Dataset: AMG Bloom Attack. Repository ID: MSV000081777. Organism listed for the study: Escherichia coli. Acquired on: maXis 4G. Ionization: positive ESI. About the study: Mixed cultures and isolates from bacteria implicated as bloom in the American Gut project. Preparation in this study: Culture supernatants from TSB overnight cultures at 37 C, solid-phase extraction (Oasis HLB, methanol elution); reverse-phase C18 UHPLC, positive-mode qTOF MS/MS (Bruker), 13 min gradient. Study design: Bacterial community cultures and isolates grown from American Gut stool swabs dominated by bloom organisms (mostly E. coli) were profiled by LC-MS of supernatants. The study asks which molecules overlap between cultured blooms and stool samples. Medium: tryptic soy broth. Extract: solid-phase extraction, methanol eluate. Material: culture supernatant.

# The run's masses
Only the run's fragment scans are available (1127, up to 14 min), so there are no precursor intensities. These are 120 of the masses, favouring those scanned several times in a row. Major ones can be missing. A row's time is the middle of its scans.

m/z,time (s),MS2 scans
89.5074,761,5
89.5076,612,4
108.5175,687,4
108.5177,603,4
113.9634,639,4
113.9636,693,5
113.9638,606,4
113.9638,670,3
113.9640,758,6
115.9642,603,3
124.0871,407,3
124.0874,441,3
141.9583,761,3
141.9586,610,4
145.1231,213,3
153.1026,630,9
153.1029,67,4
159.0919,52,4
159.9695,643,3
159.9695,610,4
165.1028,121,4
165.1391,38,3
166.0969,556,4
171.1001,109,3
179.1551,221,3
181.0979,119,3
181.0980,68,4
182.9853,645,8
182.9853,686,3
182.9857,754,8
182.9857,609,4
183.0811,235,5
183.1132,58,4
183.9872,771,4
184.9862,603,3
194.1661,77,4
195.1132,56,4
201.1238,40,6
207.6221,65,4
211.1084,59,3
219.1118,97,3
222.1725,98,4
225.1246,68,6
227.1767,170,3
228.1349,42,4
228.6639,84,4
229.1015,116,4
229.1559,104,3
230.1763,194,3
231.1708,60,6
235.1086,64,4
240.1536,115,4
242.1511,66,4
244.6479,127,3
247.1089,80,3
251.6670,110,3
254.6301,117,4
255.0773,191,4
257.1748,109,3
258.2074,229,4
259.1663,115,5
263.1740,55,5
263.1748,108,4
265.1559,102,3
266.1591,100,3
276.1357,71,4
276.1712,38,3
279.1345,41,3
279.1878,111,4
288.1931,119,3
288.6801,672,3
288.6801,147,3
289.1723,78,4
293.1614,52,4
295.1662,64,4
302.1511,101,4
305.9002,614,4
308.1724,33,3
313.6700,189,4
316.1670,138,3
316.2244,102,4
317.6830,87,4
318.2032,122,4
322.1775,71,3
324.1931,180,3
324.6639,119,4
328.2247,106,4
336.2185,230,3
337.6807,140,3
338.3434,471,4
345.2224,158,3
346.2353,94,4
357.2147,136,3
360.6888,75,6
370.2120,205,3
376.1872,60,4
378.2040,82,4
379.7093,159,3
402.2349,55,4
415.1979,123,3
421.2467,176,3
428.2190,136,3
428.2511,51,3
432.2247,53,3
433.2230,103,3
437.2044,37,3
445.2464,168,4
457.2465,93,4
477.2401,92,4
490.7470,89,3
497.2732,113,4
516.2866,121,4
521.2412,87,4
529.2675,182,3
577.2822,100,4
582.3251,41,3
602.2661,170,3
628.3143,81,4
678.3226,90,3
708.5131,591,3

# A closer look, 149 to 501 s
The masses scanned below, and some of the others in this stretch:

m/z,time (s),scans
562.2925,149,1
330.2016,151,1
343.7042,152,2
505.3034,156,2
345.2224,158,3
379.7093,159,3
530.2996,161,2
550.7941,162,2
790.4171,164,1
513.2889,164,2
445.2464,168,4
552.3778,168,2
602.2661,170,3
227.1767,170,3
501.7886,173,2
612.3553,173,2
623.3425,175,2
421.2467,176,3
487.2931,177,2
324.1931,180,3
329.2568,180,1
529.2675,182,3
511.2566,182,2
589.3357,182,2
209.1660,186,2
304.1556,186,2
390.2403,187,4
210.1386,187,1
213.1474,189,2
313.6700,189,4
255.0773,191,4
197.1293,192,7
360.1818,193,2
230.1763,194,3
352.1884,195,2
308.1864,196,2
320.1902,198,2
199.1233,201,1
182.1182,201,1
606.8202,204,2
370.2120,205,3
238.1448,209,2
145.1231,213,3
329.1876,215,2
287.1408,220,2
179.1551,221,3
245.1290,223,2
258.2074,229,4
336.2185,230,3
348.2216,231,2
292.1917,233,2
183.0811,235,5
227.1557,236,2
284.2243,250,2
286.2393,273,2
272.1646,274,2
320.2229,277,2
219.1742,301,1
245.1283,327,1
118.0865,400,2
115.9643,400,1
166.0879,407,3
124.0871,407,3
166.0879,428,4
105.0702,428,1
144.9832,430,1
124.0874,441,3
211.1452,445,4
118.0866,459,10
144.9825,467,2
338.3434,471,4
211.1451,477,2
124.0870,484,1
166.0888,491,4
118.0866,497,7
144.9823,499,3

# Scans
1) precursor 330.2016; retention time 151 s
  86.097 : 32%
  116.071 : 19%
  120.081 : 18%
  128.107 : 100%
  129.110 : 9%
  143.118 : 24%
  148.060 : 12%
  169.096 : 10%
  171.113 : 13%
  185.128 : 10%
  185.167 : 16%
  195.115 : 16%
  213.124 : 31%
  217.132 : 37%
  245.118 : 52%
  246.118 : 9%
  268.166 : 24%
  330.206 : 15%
C15H28N3O5+; most likely C15H27N3O5 as [M+H]+. No structure assigned.
Peaks:
  330.206 = C15H28N3O5+ precursor
  268.166 = C13H22N3O3+ (C2H6O2 lost)
  217.132 = C13H17N2O+
  213.124 = C10H17N2O3+
  195.115 = C10H15N2O2+
  185.128 = C9H17N2O2+
  171.113 = C8H15N2O2+
  169.096 = C8H13N2O2+
  148.060 = C5H10NO4+
  143.118 = C7H15N2O+
  128.107 = C7H14NO+
  120.081 = C8H10N+
  116.071 = C5H10NO2+
  86.097 = C5H12N+

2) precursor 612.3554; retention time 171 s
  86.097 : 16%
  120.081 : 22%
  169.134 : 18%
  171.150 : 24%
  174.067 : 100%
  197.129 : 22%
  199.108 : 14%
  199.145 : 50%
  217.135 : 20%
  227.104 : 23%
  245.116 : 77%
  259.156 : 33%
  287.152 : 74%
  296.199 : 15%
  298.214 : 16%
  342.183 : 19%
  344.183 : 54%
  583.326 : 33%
Low-mass fragments fit 120.081 C8H10N+, 86.097 C5H12N+. Possible markers: 120.081 (phenylalanine immonium), 86.097 (leucine or isoleucine immonium).

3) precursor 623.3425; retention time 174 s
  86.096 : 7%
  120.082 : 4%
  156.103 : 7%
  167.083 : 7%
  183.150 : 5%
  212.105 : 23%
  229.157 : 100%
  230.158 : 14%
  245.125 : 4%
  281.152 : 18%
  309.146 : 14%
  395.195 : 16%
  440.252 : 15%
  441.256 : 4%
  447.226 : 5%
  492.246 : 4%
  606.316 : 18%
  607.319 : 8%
C29H47N6O9+; most likely C29H46N6O9 as [M+H]+. No structure assigned.
Peaks:
  606.316 = C29H44N5O9+ (NH3 lost)
  395.195 = C18H27N4O6+
  245.125 = C9H17N4O4+
  183.150 = C10H19N2O+
  167.083 = C8H11N2O2+
  156.103 = C8H14NO2+
  120.082 = C8H10N+
  86.096 = C5H12N+

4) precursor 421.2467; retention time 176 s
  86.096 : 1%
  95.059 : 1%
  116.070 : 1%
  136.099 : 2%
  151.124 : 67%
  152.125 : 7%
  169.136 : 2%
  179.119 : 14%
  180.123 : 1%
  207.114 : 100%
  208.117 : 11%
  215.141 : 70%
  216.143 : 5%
C21H33N4O5+; most likely C21H32N4O5 as [M+H]+. No structure assigned. Class: Carboxylic acids and derivatives.
Peaks:
  215.141 = C10H19N2O3+
  207.114 = C11H15N2O2+
  179.119 = C10H15N2O+
  151.124 = C9H15N2+

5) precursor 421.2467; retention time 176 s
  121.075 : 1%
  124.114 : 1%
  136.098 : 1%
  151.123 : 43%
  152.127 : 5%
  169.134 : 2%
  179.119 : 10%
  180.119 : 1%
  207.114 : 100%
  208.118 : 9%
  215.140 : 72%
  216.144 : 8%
C21H33N4O5+; most likely C21H32N4O5 as [M+H]+. No structure assigned.
Peaks:
  215.140 = C10H19N2O3+
  207.114 = C11H15N2O2+
  179.119 = C10H15N2O+
  151.123 = C9H15N2+

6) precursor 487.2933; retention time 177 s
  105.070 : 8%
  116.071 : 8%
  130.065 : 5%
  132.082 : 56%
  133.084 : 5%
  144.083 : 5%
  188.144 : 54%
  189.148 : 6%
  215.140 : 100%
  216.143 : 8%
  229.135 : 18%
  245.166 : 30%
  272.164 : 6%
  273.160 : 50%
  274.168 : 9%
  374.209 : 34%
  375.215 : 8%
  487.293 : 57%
C26H39N4O5+; most likely C26H38N4O5 as [M+H]+. No structure assigned.
Peaks:
  487.293 = C26H39N4O5+ precursor
  273.160 = C16H21N2O2+
  272.164 = C17H22NO2+
  245.166 = C15H21N2O+
  229.135 = C14H17N2O+
  215.140 = C10H19N2O3+
  188.144 = C13H18N+
  144.083 = C10H10N+
  132.082 = C9H10N+
  130.065 = C9H8N+
  116.071 = C5H10NO2+
  105.070 = C8H9+

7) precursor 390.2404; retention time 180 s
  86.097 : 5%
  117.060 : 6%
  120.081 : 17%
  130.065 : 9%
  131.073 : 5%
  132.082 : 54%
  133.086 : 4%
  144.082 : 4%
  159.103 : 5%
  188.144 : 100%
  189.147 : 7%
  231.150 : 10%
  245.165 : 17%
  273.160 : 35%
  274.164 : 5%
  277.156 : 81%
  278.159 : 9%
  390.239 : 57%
Ion formula probably C21H32N3O4+.
Peaks:
  390.239 = C21H32N3O4+ precursor
  273.160 = C16H21N2O2+
  245.165 = C15H21N2O+
  231.150 = C14H19N2O+
  188.144 = C13H18N+
  144.082 = C10H10N+
  132.082 = C9H10N+
  130.065 = C9H8N+
  120.081 = C8H10N+
  86.097 = C5H12N+

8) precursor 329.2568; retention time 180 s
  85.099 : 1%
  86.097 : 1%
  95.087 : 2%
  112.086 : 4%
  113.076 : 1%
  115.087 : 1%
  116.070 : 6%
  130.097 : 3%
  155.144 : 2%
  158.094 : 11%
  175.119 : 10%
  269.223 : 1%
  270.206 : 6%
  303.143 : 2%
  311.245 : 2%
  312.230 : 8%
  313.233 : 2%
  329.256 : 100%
Level 3: C16H32N4O3 | [M+H]+ | C10:0 N-Acyl Arginine or isomer | CCCCCCCCCC(=O)NC(CCCN=C(N)N)C(=O)O.
Peaks:
  329.256 = C16H33N4O3+ precursor
  312.230 = C16H30N3O3+ (NH3 lost)
  311.245 = C16H31N4O2+ (H2O lost)
  270.206 = C15H28NO3+ (CH5N3 lost)
  269.223 = C15H29N2O2+ (CH4N2O lost)
  175.119 = C6H15N4O2+
  155.144 = C10H19O+
  130.097 = C5H12N3O+
  116.070 = C5H10NO2+
  115.087 = C5H11N2O+
  112.086 = C5H10N3+
  95.087 = C7H11+

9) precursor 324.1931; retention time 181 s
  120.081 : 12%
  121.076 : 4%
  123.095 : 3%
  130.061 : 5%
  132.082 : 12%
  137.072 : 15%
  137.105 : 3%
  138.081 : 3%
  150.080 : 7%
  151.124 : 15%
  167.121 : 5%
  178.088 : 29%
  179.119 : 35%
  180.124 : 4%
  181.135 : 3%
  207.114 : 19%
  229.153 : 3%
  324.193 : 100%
Ion formula probably C16H26N3O4+.
Peaks:
  324.193 = C16H26N3O4+ precursor
  229.153 = C11H21N2O3+ (C5H5NO lost)
  207.114 = C11H15N2O2+
  181.135 = C10H17N2O+
  179.119 = C10H15N2O+
  178.088 = C10H12NO2+
  151.124 = C9H15N2+
  137.072 = C7H9N2O+
  132.082 = C9H10N+
  130.061 = C4H8N3O2+
  121.076 = C7H9N2+
  120.081 = C8H10N+

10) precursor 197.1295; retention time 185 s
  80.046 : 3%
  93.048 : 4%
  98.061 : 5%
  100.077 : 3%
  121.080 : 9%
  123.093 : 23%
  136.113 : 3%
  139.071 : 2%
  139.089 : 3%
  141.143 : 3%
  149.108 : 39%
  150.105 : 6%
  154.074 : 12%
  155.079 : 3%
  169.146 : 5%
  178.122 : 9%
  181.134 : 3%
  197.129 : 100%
C10H17N2O2+; most likely C10H16N2O2 as [M+H]+. No structure assigned. A better scan would help confirm this.
Peaks:
  197.129 = C10H17N2O2+ precursor
  149.108 = C9H13N2+ (CH4O2 lost)
  136.113 = C9H14N+ (CH3NO2 lost)
  123.093 = C7H11N2+ (C3H6O2 lost)
  100.077 = C5H10NO+ (C5H7NO lost)
  98.061 = C5H8NO+ (C5H9NO lost)

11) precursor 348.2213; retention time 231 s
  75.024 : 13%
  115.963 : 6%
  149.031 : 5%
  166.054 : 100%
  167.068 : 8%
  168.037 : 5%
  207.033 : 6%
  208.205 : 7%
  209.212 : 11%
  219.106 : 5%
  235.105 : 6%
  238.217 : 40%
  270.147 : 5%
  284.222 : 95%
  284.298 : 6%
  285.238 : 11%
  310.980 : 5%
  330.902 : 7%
C17H34NO4S+; most likely C17H33NO4S as [M+H]+. No structure assigned.
Peaks:
  284.222 = C16H30NO3+ (CH4OS lost)
  238.217 = C15H28NO+
  219.106 = C10H19O3S+
  208.205 = C14H26N+
  166.054 = C5H12NO3S+
Ranked candidates for C17H33NO4S [M+H]+:
  2-(dodecanoylamino)-4-methylsulfinylbutanoic acid, CCCCCCCCCCCC(=O)NC(CCS(C)=O)C(=O)O (in silico), p=15%
  none of these, p=85%

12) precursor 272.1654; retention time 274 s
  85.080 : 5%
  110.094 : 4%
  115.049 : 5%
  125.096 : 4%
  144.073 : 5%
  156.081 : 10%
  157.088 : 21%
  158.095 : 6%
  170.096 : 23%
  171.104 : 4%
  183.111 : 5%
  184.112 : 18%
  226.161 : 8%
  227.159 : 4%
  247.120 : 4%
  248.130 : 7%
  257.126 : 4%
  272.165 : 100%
C17H22NO2+; most likely C17H21NO2 as [M+H]+. No structure assigned.
Peaks:
  272.165 = C17H22NO2+ precursor
  226.161 = C16H20N+ (CH2O2 lost)
  184.112 = C13H14N+ (C4H8O2 lost)
  170.096 = C12H12N+
  158.095 = C11H12N+
  156.081 = C11H10N+
  125.096 = C8H13O+

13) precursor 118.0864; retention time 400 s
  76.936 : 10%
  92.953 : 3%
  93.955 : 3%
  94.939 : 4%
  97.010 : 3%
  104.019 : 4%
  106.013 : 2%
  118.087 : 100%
Ion formula probably C5H12NO2+. A better scan would help confirm this.

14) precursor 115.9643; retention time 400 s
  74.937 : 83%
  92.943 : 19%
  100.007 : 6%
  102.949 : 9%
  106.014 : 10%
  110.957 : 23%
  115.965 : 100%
Reads as inorganic or metal-containing ion.

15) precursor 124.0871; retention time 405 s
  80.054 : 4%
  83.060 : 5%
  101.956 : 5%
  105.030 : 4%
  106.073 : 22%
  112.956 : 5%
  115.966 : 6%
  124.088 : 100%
C6H10N3+; most likely C6H9N3 as [M+H]+. No structure assigned.

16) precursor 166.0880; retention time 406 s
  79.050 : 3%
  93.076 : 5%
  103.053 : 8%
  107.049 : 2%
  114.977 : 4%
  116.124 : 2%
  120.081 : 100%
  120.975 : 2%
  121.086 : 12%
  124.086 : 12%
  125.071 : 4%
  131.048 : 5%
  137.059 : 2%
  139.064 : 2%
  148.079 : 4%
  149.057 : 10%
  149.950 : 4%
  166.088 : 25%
C9H12NO2+; most likely C9H11NO2 as [M+H]+. No structure assigned. A better scan would help confirm this.
Peaks:
  131.048 = C9H7O+ (H2O + NH3 lost)
  120.081 = C8H10N+ (CH2O2 lost)
  103.053 = C8H7+ (CH5NO2 lost)

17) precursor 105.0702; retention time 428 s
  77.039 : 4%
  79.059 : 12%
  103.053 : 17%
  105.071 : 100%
Ion formula C8H9+; adduct and structure open. A better scan would help confirm this.

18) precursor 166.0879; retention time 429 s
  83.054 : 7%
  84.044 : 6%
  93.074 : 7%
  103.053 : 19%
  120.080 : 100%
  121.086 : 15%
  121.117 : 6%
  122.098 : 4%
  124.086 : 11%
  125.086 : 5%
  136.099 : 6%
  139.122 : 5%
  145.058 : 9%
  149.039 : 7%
C9H12NO2+; most likely C9H11NO2 as [M+H]+. No structure assigned.
Peaks:
  120.080 = C8H10N+ (CH2O2 lost)
  103.053 = C8H7+ (CH5NO2 lost)
  84.044 = C4H6NO+ (C5H6O lost)
Ranked candidates:
  Cinnamic acid, O=C(O)C=Cc1ccccc1 as [M+NH4]+, p=18%
  Phenylalanine, NC(Cc1ccccc1)C(=O)O as [M+H]+, p=5%
  none of these, p=77%

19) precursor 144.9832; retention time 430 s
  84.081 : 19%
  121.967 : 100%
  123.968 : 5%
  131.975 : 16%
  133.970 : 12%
Ion formula probably C5H2N2NaS+. A better scan would help confirm this. Much of the strong signal is not assigned to this ion.

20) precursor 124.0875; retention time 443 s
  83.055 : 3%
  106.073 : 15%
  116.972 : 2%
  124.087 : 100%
Ion formula probably C6H10N3+. A better scan would help confirm this.

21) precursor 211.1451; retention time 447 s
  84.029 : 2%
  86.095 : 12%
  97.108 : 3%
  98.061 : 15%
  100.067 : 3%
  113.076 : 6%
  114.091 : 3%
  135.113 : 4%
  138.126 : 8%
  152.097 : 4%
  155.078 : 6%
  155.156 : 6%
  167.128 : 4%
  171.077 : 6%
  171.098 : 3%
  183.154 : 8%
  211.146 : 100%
[M+H]+ of C11H18N2O2; a weak lead is Cyclo(proline-leucine), CC(C)CC1NC(=O)C2CCCN2C1=O or something close to it.

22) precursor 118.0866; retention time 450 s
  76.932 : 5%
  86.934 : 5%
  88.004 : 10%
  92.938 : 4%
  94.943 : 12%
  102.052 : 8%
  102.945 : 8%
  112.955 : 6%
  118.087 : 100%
Ion formula probably C5H12NO2+.

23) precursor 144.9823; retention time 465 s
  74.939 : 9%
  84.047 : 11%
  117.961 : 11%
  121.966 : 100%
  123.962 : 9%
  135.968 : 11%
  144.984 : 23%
Ion formula probably C5H2N2NaS+. A better scan would help confirm this. Much of the strong signal is not assigned to this ion.

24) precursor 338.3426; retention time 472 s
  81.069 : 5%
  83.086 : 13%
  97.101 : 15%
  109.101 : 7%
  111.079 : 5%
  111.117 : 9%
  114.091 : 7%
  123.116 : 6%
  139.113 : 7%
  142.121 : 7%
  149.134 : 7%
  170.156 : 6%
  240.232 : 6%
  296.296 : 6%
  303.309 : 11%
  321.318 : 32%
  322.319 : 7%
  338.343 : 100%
A weak lead: FA 22:1 amide, C22H43NO, [M+H]+.
Peaks:
  338.343 = C22H44NO+ precursor
  321.318 = C22H41O+ (NH3 lost)
  296.296 = C19H38NO+ (C3H6 lost)
  240.232 = C15H30NO+ (C7H14 lost)
  149.134 = C11H17+
  142.121 = C8H16NO+
  139.113 = C9H15O+
  123.116 = C9H15+
  114.091 = C6H12NO+
  111.117 = C8H15+
  109.101 = C8H13+
  97.101 = C7H13+
  83.086 = C6H11+
  81.069 = C6H9+

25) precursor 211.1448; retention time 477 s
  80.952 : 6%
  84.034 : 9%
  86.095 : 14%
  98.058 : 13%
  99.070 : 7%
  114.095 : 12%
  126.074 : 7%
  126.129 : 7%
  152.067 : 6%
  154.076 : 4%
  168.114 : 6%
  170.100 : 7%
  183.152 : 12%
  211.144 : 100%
[M+H]+ of C11H18N2O2; a weak lead is Cyclo(proline-leucine), CC(C)CC1NC(=O)C2CCCN2C1=O or something close to it.

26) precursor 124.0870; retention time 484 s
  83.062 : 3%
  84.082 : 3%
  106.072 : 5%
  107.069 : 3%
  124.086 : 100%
Ion formula probably C6H10N3+.

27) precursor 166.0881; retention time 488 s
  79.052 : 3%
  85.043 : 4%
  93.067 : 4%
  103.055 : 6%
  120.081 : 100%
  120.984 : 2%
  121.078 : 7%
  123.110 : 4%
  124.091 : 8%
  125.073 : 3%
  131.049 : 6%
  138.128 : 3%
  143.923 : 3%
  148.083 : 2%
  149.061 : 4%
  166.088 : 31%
Level 2: Phenylalanine | C9H11NO2 | [M+H]+ | NC(Cc1ccccc1)C(=O)O.
Peaks:
  149.061 = C9H9O2+ (NH3 lost)
  131.049 = C9H7O+ (H2O + NH3 lost)
  120.081 = C8H10N+ (CH2O2 lost)
  103.055 = C8H7+ (CH5NO2 lost)

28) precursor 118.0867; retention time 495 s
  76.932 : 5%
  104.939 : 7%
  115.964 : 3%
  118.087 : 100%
Ion formula probably C5H12NO2+. A better scan would help confirm this.

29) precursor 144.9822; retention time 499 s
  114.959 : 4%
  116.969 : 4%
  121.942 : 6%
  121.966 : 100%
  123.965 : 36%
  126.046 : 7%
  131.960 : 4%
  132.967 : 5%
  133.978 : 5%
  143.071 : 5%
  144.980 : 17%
Reads as inorganic or metal-containing ion.

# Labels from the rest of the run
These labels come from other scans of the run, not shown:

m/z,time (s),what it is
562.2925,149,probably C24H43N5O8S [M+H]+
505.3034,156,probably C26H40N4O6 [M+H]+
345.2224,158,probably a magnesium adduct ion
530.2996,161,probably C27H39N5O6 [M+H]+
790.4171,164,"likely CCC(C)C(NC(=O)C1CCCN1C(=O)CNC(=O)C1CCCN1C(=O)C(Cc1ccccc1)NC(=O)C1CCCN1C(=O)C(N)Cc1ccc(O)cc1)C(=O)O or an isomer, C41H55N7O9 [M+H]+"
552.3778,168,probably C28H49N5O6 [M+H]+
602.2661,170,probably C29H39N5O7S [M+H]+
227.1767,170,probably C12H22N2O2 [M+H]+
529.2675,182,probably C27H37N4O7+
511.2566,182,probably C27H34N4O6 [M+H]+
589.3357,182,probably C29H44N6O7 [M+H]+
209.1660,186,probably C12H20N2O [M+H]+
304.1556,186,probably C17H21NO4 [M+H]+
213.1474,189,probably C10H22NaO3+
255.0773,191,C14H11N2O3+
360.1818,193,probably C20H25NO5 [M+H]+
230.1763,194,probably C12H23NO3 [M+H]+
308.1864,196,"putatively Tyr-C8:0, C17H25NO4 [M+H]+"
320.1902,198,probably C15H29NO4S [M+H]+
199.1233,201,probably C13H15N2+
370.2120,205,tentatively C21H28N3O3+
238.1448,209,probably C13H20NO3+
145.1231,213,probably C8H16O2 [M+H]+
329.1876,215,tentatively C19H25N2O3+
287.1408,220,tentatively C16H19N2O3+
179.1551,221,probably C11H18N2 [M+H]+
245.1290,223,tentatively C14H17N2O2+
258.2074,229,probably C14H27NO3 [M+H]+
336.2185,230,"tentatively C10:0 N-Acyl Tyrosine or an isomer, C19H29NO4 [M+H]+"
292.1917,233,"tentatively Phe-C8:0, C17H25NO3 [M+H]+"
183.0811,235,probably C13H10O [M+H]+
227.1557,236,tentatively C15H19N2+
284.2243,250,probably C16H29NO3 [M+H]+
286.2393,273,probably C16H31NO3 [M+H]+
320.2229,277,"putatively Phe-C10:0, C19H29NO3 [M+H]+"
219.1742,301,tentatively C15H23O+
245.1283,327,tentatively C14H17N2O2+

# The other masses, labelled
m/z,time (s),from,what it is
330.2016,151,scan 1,probably C15H27N3O5 [M+H]+
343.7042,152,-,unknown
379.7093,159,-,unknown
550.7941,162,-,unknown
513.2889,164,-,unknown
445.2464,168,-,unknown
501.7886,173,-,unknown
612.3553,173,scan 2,unknown
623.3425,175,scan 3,probably C29H46N6O9 [M+H]+
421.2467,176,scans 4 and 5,probably C21H32N4O5 [M+H]+
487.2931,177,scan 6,probably C26H38N4O5 [M+H]+
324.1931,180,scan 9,tentatively C16H26N3O4+
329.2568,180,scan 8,"tentatively C10:0 N-Acyl Arginine or an isomer, C16H32N4O3 [M+H]+"
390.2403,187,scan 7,tentatively C21H32N3O4+
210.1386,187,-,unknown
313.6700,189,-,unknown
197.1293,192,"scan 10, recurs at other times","probably C10H16N2O2 [M+H]+ (perhaps background, or a peak's tail)"
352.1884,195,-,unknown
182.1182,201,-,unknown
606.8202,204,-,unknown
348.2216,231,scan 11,probably C17H33NO4S [M+H]+
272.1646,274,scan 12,probably C17H21NO2 [M+H]+
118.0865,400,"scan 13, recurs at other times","tentatively C5H12NO2+ (perhaps background, or a peak's tail)"
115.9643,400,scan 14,probably an inorganic or metal-containing ion
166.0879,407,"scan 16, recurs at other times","probably C9H11NO2 [M+H]+ (perhaps background, or a peak's tail)"
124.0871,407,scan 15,probably C6H9N3 [M+H]+
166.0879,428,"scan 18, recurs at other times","probably C9H11NO2 [M+H]+ (perhaps background, or a peak's tail)"
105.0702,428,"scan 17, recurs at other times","probably C8H9+ (perhaps background, or a peak's tail)"
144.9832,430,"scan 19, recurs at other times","tentatively C5H2N2NaS+ (the spectrum may be mixed) (perhaps background, or a peak's tail)"
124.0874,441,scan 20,tentatively C6H10N3+
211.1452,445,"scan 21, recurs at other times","tentatively Cyclo(proline-leucine) or an isomer, C11H18N2O2 [M+H]+ (perhaps background, or a peak's tail)"
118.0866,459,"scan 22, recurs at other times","tentatively C5H12NO2+ (perhaps background, or a peak's tail)"
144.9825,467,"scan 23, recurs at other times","tentatively C5H2N2NaS+ (the spectrum may be mixed) (perhaps background, or a peak's tail)"
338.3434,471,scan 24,"tentatively FA 22:1 amide, C22H43NO [M+H]+, usually a lab contaminant"
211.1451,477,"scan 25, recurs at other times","tentatively Cyclo(proline-leucine) or an isomer, C11H18N2O2 [M+H]+ (perhaps background, or a peak's tail)"
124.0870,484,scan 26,tentatively C6H10N3+
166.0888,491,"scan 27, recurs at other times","putatively Phenylalanine, C9H11NO2 [M+H]+ (perhaps background, or a peak's tail)"
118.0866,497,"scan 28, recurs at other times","tentatively C5H12NO2+ (perhaps background, or a peak's tail)"
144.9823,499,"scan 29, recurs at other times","probably an inorganic or metal-containing ion (perhaps background, or a peak's tail)"